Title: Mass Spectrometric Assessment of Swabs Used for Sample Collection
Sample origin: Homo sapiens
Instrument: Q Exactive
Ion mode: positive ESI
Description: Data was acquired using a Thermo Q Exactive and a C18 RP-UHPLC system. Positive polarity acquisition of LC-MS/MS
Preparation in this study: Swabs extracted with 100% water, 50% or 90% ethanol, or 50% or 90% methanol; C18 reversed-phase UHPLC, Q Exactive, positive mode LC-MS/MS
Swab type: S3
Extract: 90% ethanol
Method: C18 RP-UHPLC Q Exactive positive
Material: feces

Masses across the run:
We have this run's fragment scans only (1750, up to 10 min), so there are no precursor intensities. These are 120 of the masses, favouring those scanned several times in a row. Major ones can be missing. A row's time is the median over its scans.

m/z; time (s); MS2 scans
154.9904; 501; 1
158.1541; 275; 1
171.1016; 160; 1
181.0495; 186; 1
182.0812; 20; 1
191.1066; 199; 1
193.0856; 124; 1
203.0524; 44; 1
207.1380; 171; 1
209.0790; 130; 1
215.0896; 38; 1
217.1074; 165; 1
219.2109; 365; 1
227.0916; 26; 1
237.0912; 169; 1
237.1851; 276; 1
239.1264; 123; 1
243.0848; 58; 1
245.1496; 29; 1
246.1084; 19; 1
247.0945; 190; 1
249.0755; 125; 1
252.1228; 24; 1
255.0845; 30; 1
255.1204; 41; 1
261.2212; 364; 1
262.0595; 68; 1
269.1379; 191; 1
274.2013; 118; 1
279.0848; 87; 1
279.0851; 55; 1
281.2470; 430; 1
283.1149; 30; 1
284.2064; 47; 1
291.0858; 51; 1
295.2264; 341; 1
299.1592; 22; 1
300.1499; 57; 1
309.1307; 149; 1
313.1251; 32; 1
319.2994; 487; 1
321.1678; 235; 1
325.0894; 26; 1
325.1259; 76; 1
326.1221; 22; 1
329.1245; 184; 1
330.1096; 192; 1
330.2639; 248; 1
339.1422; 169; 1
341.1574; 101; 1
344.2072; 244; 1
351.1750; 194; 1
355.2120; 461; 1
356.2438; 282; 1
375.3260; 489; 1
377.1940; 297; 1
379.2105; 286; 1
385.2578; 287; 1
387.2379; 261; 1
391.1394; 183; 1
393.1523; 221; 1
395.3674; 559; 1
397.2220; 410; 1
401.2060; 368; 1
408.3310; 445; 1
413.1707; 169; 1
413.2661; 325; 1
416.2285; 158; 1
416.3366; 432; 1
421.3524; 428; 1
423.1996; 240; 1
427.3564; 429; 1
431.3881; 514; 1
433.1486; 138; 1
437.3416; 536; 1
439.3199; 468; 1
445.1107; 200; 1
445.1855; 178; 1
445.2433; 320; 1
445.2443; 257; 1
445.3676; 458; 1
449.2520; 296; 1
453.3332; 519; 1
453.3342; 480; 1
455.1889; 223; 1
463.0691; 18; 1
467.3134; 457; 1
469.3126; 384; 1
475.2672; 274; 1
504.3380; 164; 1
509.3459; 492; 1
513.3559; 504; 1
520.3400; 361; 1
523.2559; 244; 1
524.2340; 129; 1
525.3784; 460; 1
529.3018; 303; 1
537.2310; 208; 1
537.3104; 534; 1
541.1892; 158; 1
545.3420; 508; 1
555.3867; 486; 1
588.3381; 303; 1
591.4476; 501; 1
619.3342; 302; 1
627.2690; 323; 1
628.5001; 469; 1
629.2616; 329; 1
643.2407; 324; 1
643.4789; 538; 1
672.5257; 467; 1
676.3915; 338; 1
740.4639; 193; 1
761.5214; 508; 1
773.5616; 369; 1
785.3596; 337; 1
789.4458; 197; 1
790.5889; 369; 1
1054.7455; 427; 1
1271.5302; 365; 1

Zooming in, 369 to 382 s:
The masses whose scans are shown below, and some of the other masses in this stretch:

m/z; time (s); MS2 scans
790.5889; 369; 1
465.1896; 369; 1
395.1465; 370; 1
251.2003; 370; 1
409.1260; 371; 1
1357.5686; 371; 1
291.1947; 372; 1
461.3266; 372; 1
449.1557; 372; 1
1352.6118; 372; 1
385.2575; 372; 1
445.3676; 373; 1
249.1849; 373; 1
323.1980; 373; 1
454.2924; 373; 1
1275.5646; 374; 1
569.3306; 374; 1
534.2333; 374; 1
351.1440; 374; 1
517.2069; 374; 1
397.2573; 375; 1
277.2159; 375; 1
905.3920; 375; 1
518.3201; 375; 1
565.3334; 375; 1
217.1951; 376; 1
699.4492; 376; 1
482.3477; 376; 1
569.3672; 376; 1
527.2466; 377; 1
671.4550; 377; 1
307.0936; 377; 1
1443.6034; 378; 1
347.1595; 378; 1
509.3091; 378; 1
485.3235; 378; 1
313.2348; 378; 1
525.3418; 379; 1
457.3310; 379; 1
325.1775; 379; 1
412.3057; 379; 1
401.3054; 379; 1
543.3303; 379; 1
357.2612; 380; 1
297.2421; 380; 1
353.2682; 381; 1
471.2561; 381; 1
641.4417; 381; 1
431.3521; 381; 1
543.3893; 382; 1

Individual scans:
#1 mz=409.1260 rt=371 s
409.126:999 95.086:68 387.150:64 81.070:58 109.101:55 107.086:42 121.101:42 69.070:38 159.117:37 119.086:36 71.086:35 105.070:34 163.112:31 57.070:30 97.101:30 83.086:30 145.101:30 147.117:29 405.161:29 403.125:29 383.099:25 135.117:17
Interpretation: Best ion formula, uncertain: C21H22NaO7+.
Peaks:
  57.070: C4H9+
  69.070: C5H9+
  71.086: C5H11+
  81.070: C6H9+
  83.086: C6H11+
  95.086: C7H11+
  97.101: C7H13+
  105.070: C8H9+
  107.086: C8H11+
  109.101: C8H13+
  119.086: C9H11+
  135.117: C10H15+
  145.101: C11H13+
  147.117: C11H15+
  159.117: C12H15+
  163.112: C11H15O+
  409.126: C21H22NaO7+ precursor

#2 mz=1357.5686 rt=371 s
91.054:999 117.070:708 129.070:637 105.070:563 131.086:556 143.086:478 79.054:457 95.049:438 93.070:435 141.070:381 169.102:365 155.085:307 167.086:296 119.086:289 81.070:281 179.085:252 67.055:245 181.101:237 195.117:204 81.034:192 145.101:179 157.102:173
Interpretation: Fragments with one fitting formula: 169.102 C13H13+, 157.102 C12H13+, 155.085 C12H11+, 145.101 C11H13+, 143.086 C11H11+, 141.070 C11H9+, 131.086 C10H11+, 129.070 C10H9+, 119.086 C9H11+, 117.070 C9H9+, 105.070 C8H9+, 95.049 C6H7O+, 93.070 C7H9+, 91.054 C7H7+, 81.070 C6H9+, 81.034 C5H5O+, 79.054 C6H7+, 67.055 C5H7+. No confident formula. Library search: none.

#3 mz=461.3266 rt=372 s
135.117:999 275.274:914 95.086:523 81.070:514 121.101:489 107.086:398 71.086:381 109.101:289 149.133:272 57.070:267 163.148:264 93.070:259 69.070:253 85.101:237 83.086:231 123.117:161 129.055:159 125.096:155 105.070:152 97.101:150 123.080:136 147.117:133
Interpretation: Candidate ion formulas, none certain: C28H45O5+, score 0.85. Assuming C28H45O5+: assigned product ions: 275.274 C20H35+, 163.148 C12H19+, 149.133 C11H17+, 147.117 C11H15+, 135.117 C10H15+, 129.055 C6H9O3+, 123.117 C9H15+, 123.080 C8H11O+, 109.101 C8H13+, 107.086 C8H11+, 105.070 C8H9+, 97.101 C7H13+, 95.086 C7H11+, 93.070 C7H9+, 85.101 C6H13+, 83.086 C6H11+, 81.070 C6H9+, 71.086 C5H11+, 69.070 C5H9+, 57.070 C4H9+. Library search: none.

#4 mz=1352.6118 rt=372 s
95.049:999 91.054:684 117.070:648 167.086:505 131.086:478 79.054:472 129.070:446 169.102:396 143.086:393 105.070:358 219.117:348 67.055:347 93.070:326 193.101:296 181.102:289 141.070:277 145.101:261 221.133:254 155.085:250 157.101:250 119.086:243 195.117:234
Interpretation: Fragments with one fitting formula: 169.102 C13H13+, 167.086 C13H11+, 157.101 C12H13+, 155.085 C12H11+, 145.101 C11H13+, 143.086 C11H11+, 141.070 C11H9+, 131.086 C10H11+, 129.070 C10H9+, 119.086 C9H11+, 117.070 C9H9+, 105.070 C8H9+, 95.049 C6H7O+, 93.070 C7H9+, 91.054 C7H7+, 79.054 C6H7+, 67.055 C5H7+. No confident formula. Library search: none.

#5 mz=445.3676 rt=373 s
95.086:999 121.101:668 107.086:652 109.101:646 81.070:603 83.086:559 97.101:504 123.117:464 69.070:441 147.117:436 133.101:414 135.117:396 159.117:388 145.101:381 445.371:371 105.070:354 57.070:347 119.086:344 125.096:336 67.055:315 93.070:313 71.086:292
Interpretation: Composition C29H49O3+; not identified further.
Peaks:
  57.070: C4H9+
  67.055: C5H7+
  69.070: C5H9+
  71.086: C5H11+
  81.070: C6H9+
  83.086: C6H11+
  93.070: C7H9+
  95.086: C7H11+
  97.101: C7H13+
  105.070: C8H9+
  107.086: C8H11+
  109.101: C8H13+
  119.086: C9H11+
  123.117: C9H15+
  133.101: C10H13+
  135.117: C10H15+
  145.101: C11H13+
  147.117: C11H15+
  159.117: C12H15+
  445.371: C29H49O3+ precursor

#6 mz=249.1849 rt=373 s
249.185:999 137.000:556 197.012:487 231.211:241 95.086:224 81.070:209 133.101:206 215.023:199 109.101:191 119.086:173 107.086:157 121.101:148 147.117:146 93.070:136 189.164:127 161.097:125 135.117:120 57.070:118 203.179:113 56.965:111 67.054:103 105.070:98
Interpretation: Composition C16H25O2+; not identified further.
Peaks:
  57.070: C4H9+
  67.054: C5H7+
  81.070: C6H9+
  93.070: C7H9+
  95.086: C7H11+
  105.070: C8H9+
  107.086: C8H11+
  109.101: C8H13+
  119.086: C9H11+
  133.101: C10H13+
  135.117: C10H15+
  147.117: C11H15+
  161.097: C11H13O+ (C5H12O lost)
  189.164: C14H21+ (C2H4O2 lost)
  203.179: C15H23+ (CH2O2 lost)
  249.185: C16H25O2+ precursor

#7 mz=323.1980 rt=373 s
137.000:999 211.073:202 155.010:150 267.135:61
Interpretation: [M+H]+ of C15H31O5P, probably butyl 3-dibutoxyphosphorylpropanoate, CCCCOC(=O)CCP(=O)(OCCCC)OCCCC. Likely class: Organic phosphonic acids and derivatives.
Peaks:
  137.000: C3H6O4P+
  155.010: C3H8O5P+
  211.073: C7H16O5P+
  267.135: C11H24O5P+ (C4H8 lost)
Candidates for C15H31O5P [M+H]+, with the chance of each:
  butyl 3-dibutoxyphosphorylpropanoate, CCCCOC(=O)CCP(=O)(OCCCC)OCCCC (0.73)
  other (0.27)

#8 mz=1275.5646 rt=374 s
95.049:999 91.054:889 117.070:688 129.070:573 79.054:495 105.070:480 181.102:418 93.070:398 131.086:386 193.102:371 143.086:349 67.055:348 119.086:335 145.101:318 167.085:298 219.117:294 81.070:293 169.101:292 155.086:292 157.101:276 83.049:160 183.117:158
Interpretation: Fragments with one fitting formula: 169.101 C13H13+, 157.101 C12H13+, 155.086 C12H11+, 145.101 C11H13+, 143.086 C11H11+, 131.086 C10H11+, 129.070 C10H9+, 119.086 C9H11+, 117.070 C9H9+, 105.070 C8H9+, 95.049 C6H7O+, 93.070 C7H9+, 91.054 C7H7+, 83.049 C5H7O+, 81.070 C6H9+, 79.054 C6H7+, 67.055 C5H7+. No confident formula. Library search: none.

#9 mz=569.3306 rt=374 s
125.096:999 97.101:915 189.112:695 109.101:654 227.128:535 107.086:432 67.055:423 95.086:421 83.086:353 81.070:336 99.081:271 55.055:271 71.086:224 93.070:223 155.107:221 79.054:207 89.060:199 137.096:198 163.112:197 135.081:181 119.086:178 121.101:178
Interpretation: Fragments with one fitting formula: 163.112 C11H15O+, 155.107 C9H15O2+, 137.096 C9H13O+, 135.081 C9H11O+, 119.086 C9H11+, 109.101 C8H13+, 107.086 C8H11+, 99.081 C6H11O+, 97.101 C7H13+, 95.086 C7H11+, 93.070 C7H9+, 89.060 C4H9O2+, 83.086 C6H11+, 81.070 C6H9+, 79.054 C6H7+, 71.086 C5H11+, 67.055 C5H7+, 55.055 C4H7+. Candidate ion formulas, none certain: C30H49O10+, score 0.46. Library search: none.

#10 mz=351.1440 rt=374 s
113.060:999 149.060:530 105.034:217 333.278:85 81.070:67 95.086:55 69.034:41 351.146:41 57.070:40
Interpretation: C18H23O7+; most likely C18H22O7 as [M+H]+. No structure assigned. Likely class: Benzene and substituted derivatives.
Peaks:
  57.070: C4H9+
  69.034: C4H5O+
  81.070: C6H9+
  95.086: C7H11+
  105.034: C7H5O+
  113.060: C6H9O2+
  149.060: C9H9O2+
  351.146: C18H23O7+ precursor
Candidates for C18H22O7 [M+H]+, with the chance of each:
  C=C(C)C(=O)OCCOC(=O)CCOCCOC(=O)c1ccccc1 (in silico) (0.11)
  C=C(C)C(=O)OCCOCCOCCOC(=O)C(=O)c1ccccc1 (0.07)
  other (0.82)

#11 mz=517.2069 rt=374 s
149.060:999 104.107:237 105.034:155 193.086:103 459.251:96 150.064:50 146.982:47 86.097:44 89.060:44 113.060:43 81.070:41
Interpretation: Best ion formula, uncertain: C27H33O10+.
Peaks:
  81.070: C6H9+
  89.060: C4H9O2+
  105.034: C7H5O+
  113.060: C6H9O2+
  149.060: C9H9O2+
  193.086: C11H13O3+
Candidates for C27H32O10 [M+H]+, with the chance of each:
  O=C(CCCC(=O)OCCOCCOC(=O)c1ccccc1)OCCOCCOC(=O)c1ccccc1 (in silico) (0.11)
  other (0.89)

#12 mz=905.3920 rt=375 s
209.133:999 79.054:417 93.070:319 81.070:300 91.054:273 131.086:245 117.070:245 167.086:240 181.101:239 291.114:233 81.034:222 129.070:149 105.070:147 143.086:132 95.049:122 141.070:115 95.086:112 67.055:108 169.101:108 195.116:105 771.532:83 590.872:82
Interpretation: Fragments with one fitting formula: 169.101 C13H13+, 143.086 C11H11+, 141.070 C11H9+, 131.086 C10H11+, 129.070 C10H9+, 117.070 C9H9+, 105.070 C8H9+, 95.086 C7H11+, 95.049 C6H7O+, 93.070 C7H9+, 91.054 C7H7+, 81.070 C6H9+, 81.034 C5H5O+, 79.054 C6H7+, 67.055 C5H7+. No confident formula. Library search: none.

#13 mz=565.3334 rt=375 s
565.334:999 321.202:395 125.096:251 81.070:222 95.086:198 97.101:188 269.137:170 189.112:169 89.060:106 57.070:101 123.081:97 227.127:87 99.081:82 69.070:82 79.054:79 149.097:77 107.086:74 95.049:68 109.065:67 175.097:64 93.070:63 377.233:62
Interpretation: Fragments with one fitting formula: 149.097 C10H13O+, 123.081 C8H11O+, 109.065 C7H9O+, 107.086 C8H11+, 99.081 C6H11O+, 97.101 C7H13+, 95.086 C7H11+, 95.049 C6H7O+, 93.070 C7H9+, 89.060 C4H9O2+, 81.070 C6H9+, 79.054 C6H7+, 69.070 C5H9+, 57.070 C4H9+. Candidate ion formulas, none certain: C26H49N2O11+, score 0.35. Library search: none.

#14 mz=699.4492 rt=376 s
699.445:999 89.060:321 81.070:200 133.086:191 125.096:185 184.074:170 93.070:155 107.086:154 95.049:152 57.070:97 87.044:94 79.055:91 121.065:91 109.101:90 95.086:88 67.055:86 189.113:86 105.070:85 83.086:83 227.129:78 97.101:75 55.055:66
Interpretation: Candidate ion formulas, none certain: C38H67O9S+, score 0.69. The first would be C38H66O9S as [M+H]+. Assuming C38H67O9S+: fragments: 227.129 C12H19O4+, 189.113 C9H17O4+, 121.065 C8H9O+, 109.101 C8H13+, 107.086 C8H11+, 105.070 C8H9+, 97.101 C7H13+, 95.086 C7H11+, 95.049 C6H7O+, 93.070 C7H9+, 87.044 C4H7O2+, 83.086 C6H11+, 81.070 C6H9+, 79.055 C6H7+, 67.055 C5H7+, 57.070 C4H9+, 55.055 C4H7+. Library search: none.

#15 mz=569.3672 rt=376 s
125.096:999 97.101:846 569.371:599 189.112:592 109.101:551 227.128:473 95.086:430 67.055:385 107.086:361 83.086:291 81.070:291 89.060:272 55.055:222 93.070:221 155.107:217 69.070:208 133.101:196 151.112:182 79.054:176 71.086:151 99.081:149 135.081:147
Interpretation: Candidate ion formulas, none certain: C31H53O9+, score 0.72. Assuming C31H53O9+: assigned ions: 227.128 C12H19O4+, 189.112 C9H17O4+, 155.107 C9H15O2+, 151.112 C10H15O+, 135.081 C9H11O+, 133.101 C10H13+, 109.101 C8H13+, 107.086 C8H11+, 99.081 C6H11O+, 97.101 C7H13+, 95.086 C7H11+, 93.070 C7H9+, 83.086 C6H11+, 81.070 C6H9+, 79.054 C6H7+, 71.086 C5H11+, 69.070 C5H9+, 67.055 C5H7+, 55.055 C4H7+. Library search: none.

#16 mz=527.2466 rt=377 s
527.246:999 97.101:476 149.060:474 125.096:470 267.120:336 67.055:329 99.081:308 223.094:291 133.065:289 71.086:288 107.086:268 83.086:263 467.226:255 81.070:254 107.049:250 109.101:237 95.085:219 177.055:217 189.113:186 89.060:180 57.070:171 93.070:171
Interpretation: Best ion formula, uncertain: C24H40NaO11+. The call may need more than this one scan.
Peaks:
  57.070: C4H9+
  67.055: C5H7+
  71.086: C5H11+
  81.070: C6H9+
  83.086: C6H11+
  89.060: C4H9O2+
  93.070: C7H9+
  95.085: C7H11+
  97.101: C7H13+
  99.081: C6H11O+
  107.049: C7H7O+
  107.086: C8H11+
  109.101: C8H13+
  133.065: C9H9O+
  149.060: C9H9O2+
  177.055: C10H9O3+
  189.113: C9H17O4+
  223.094: C10H16NaO4+
  267.120: C12H20NaO5+
  467.226: C22H36NaO9+ (C2H4O2 lost)
  527.246: C24H40NaO11+ precursor

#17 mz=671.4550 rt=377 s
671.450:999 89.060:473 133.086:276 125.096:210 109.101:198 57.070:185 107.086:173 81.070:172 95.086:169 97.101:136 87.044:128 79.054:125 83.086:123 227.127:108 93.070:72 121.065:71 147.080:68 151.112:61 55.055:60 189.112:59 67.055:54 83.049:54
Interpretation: Fragments with one fitting formula: 151.112 C10H15O+, 133.086 C6H13O3+, 121.065 C8H9O+, 109.101 C8H13+, 107.086 C8H11+, 97.101 C7H13+, 95.086 C7H11+, 93.070 C7H9+, 89.060 C4H9O2+, 87.044 C4H7O2+, 83.086 C6H11+, 83.049 C5H7O+, 81.070 C6H9+, 79.054 C6H7+, 67.055 C5H7+, 57.070 C4H9+, 55.055 C4H7+. Candidate ion formulas, none certain: C37H67O8S+, score 0.08. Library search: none.

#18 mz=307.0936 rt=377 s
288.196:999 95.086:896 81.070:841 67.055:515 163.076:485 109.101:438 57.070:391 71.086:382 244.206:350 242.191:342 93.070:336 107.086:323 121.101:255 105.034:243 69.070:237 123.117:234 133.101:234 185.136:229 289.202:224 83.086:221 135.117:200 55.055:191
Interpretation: C17H16NaO4+; most likely C17H16O4 as [M+Na]+. No structure assigned. A better scan would help confirm this.
Peaks:
  55.055: C4H7+
  57.070: C4H9+
  67.055: C5H7+
  69.070: C5H9+
  71.086: C5H11+
  81.070: C6H9+
  83.086: C6H11+
  93.070: C7H9+
  95.086: C7H11+
  105.034: C7H5O+
  107.086: C8H11+
  133.101: C10H13+
  163.076: C10H11O2+
Candidates for C17H16O4 [M+Na]+, with the chance of each:
  CC(COC(=O)c1ccccc1)OC(=O)c1ccccc1 (0.38)
  3-benzoyloxypropyl benzoate, O=C(OCCCOC(=O)c1ccccc1)c1ccccc1 (0.11)
  other (0.51)

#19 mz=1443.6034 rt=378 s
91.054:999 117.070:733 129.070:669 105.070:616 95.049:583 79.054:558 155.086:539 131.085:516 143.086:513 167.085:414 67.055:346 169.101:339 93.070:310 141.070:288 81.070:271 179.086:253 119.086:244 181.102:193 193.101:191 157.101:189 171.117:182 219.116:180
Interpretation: Fragments with one fitting formula: 171.117 C13H15+, 169.101 C13H13+, 157.101 C12H13+, 155.086 C12H11+, 143.086 C11H11+, 141.070 C11H9+, 131.085 C10H11+, 129.070 C10H9+, 119.086 C9H11+, 117.070 C9H9+, 105.070 C8H9+, 95.049 C6H7O+, 93.070 C7H9+, 91.054 C7H7+, 81.070 C6H9+, 79.054 C6H7+, 67.055 C5H7+. No confident formula. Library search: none.

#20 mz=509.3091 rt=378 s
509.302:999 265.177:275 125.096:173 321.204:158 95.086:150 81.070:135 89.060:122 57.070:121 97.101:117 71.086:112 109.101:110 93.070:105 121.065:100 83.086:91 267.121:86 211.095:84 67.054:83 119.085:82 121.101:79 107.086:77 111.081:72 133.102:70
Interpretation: Fragments with one fitting formula: 133.102 C10H13+, 121.065 C8H9O+, 119.085 C9H11+, 111.081 C7H11O+, 109.101 C8H13+, 107.086 C8H11+, 97.101 C7H13+, 95.086 C7H11+, 93.070 C7H9+, 89.060 C4H9O2+, 83.086 C6H11+, 81.070 C6H9+, 71.086 C5H11+, 67.054 C5H7+, 57.070 C4H9+. No confident formula. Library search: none.

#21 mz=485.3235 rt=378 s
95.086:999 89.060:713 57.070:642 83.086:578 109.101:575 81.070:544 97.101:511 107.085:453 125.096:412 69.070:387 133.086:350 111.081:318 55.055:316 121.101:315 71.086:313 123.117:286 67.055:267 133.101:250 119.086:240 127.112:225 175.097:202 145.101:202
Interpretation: Best ion formula, uncertain: C28H46NaO5+. Another ion of the same compound would help confirm this.
Peaks:
  55.055: C4H7+
  57.070: C4H9+
  67.055: C5H7+
  69.070: C5H9+
  71.086: C5H11+
  81.070: C6H9+
  83.086: C6H11+
  95.086: C7H11+
  97.101: C7H13+
  107.085: C8H11+
  109.101: C8H13+
  111.081: C7H11O+
  119.086: C9H11+
  123.117: C9H15+
  127.112: C8H15O+
  133.101: C10H13+
  145.101: C11H13+
  175.097: C8H15O4+

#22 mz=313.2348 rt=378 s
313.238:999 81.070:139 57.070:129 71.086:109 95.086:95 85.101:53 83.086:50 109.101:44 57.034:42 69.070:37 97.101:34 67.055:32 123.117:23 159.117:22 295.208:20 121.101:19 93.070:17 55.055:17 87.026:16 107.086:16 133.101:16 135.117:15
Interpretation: Fragments with one fitting formula: 109.101 C8H13+, 107.086 C8H11+, 97.101 C7H13+, 95.086 C7H11+, 93.070 C7H9+, 85.101 C6H13+, 83.086 C6H11+, 81.070 C6H9+, 71.086 C5H11+, 69.070 C5H9+, 67.055 C5H7+, 57.070 C4H9+, 57.034 C3H5O+, 55.055 C4H7+. No confident formula. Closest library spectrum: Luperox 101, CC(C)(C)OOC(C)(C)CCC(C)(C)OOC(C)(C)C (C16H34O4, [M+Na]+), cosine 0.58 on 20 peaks; too weak to name it.

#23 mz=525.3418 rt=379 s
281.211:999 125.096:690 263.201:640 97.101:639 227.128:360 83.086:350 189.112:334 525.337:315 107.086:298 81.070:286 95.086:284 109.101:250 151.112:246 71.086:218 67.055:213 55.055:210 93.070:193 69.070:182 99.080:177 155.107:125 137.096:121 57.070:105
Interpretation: Candidate ion formulas, none certain: C29H49O8+, score 0.84. Assuming C29H49O8+: fragments: 281.211 C17H29O3+, 263.201 C17H27O2+, 227.128 C12H19O4+, 189.112 C9H17O4+, 155.107 C9H15O2+, 151.112 C10H15O+, 137.096 C9H13O+, 109.101 C8H13+, 107.086 C8H11+, 99.080 C6H11O+, 97.101 C7H13+, 95.086 C7H11+, 93.070 C7H9+, 83.086 C6H11+, 81.070 C6H9+, 71.086 C5H11+, 69.070 C5H9+, 67.055 C5H7+, 57.070 C4H9+, 55.055 C4H7+. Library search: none.

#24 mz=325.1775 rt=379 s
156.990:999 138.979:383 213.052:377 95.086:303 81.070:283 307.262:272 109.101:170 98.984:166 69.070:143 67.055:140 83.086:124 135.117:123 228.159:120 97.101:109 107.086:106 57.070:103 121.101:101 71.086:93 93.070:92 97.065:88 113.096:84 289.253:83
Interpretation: Likely metal adduct ion.

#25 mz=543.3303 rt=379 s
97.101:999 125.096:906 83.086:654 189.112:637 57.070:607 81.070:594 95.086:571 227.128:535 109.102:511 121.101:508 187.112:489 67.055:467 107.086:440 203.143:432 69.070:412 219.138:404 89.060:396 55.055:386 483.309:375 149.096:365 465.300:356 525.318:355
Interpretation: Neutral losses: C2H4O2 to 483.309. Candidate ion formulas, none certain: C32H47O7+, score 0.78; C30H48NaO7+, score 0.16. The first would be C32H46O7 as [M+H]+. Assuming C32H47O7+: peaks explained: 465.300 C30H41O4+, 227.128 C12H19O4+, 219.138 C14H19O2+, 203.143 C14H19O+, 189.112 C9H17O4+, 187.112 C13H15O+, 149.096 C10H13O+, 109.102 C8H13+, 107.086 C8H11+, 97.101 C7H13+, 95.086 C7H11+, 83.086 C6H11+, 81.070 C6H9+, 69.070 C5H9+, 67.055 C5H7+, 57.070 C4H9+, 55.055 C4H7+. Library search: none.

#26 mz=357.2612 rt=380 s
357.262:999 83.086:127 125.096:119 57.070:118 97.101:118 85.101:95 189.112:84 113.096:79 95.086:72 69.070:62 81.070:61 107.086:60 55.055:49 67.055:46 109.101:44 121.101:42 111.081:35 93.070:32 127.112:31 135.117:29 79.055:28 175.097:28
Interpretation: Best ion formula, uncertain: C20H37O5+.
Peaks:
  55.055: C4H7+
  57.070: C4H9+
  67.055: C5H7+
  69.070: C5H9+
  79.055: C6H7+
  81.070: C6H9+
  83.086: C6H11+
  85.101: C6H13+
  93.070: C7H9+
  95.086: C7H11+
  97.101: C7H13+
  107.086: C8H11+
  109.101: C8H13+
  111.081: C7H11O+
  113.096: C7H13O+
  127.112: C8H15O+
  135.117: C10H15+
  175.097: C8H15O4+
  189.112: C9H17O4+
  357.262: C20H37O5+ precursor

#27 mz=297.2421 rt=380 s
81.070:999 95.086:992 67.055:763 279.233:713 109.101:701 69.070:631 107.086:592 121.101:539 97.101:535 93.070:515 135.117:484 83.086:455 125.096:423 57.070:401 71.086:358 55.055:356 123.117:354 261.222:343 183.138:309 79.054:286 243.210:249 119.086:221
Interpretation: A weak lead: FA 18:1;O2, C18H34O4, [M+H-H2O]+.
Peaks:
  55.055: C4H7+
  57.070: C4H9+
  67.055: C5H7+
  69.070: C5H9+
  71.086: C5H11+
  79.054: C6H7+
  81.070: C6H9+
  83.086: C6H11+
  93.070: C7H9+
  95.086: C7H11+
  97.101: C7H13+
  107.086: C8H11+
  109.101: C8H13+
  119.086: C9H11+
  123.117: C9H15+
  135.117: C10H15+
  183.138: C11H19O2+
  243.210: C18H27+ (3 H2O lost)
  261.222: C18H29O+ (2 H2O lost)

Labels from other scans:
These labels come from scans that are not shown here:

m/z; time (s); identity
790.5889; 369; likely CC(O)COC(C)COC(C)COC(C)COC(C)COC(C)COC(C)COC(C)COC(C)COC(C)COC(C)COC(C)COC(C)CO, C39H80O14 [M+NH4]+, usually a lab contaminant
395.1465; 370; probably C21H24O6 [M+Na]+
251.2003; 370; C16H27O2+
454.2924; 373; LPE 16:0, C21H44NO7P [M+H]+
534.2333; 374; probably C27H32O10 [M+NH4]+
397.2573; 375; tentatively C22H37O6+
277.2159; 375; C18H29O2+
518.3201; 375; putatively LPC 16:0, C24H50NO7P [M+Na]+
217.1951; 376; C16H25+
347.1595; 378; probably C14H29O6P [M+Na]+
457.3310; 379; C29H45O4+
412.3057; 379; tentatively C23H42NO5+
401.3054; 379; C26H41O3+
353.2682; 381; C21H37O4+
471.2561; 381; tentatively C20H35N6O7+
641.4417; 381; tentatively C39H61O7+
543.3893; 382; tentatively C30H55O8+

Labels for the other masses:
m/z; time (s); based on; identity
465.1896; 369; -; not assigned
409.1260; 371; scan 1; tentatively C21H22NaO7+
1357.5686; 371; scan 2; not assigned
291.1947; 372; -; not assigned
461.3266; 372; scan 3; not assigned
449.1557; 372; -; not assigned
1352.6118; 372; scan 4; not assigned
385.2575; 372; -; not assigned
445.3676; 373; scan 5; C29H49O3+
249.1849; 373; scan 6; C16H25O2+
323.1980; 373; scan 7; likely butyl 3-dibutoxyphosphorylpropanoate, C15H31O5P [M+H]+, usually a lab contaminant
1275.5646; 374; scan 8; not assigned
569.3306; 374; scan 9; not assigned
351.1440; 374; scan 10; probably C18H22O7 [M+H]+
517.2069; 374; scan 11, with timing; probably [M+H]+ of the molecule that gives 534.2333 (C27H32O10)
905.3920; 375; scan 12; not assigned
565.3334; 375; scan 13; not assigned
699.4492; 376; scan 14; not assigned
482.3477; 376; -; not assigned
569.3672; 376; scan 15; not assigned
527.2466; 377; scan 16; tentatively C24H40NaO11+
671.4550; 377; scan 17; not assigned
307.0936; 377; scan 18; probably C17H16O4 [M+Na]+
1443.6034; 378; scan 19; not assigned
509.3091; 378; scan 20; not assigned
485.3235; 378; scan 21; tentatively C28H46NaO5+
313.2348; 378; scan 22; not assigned
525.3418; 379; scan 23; not assigned
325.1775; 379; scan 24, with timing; probably [M+H]+ of the molecule that gives 347.1595 (C14H29O6P)
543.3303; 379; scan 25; not assigned
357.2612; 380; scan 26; tentatively C20H37O5+
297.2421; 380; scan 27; tentatively FA 18:1;O2, C18H34O4 [M+H-H2O]+
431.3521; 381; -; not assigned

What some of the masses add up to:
- At 374 s, 2 masses probably come from one molecule, C27H32O10: 534.2333 [M+NH4]+ and 517.2069 [M+H]+.
- At 378 s, 2 masses probably come from one molecule, C14H29O6P: 347.1595 [M+Na]+ and 325.1775 [M+H]+.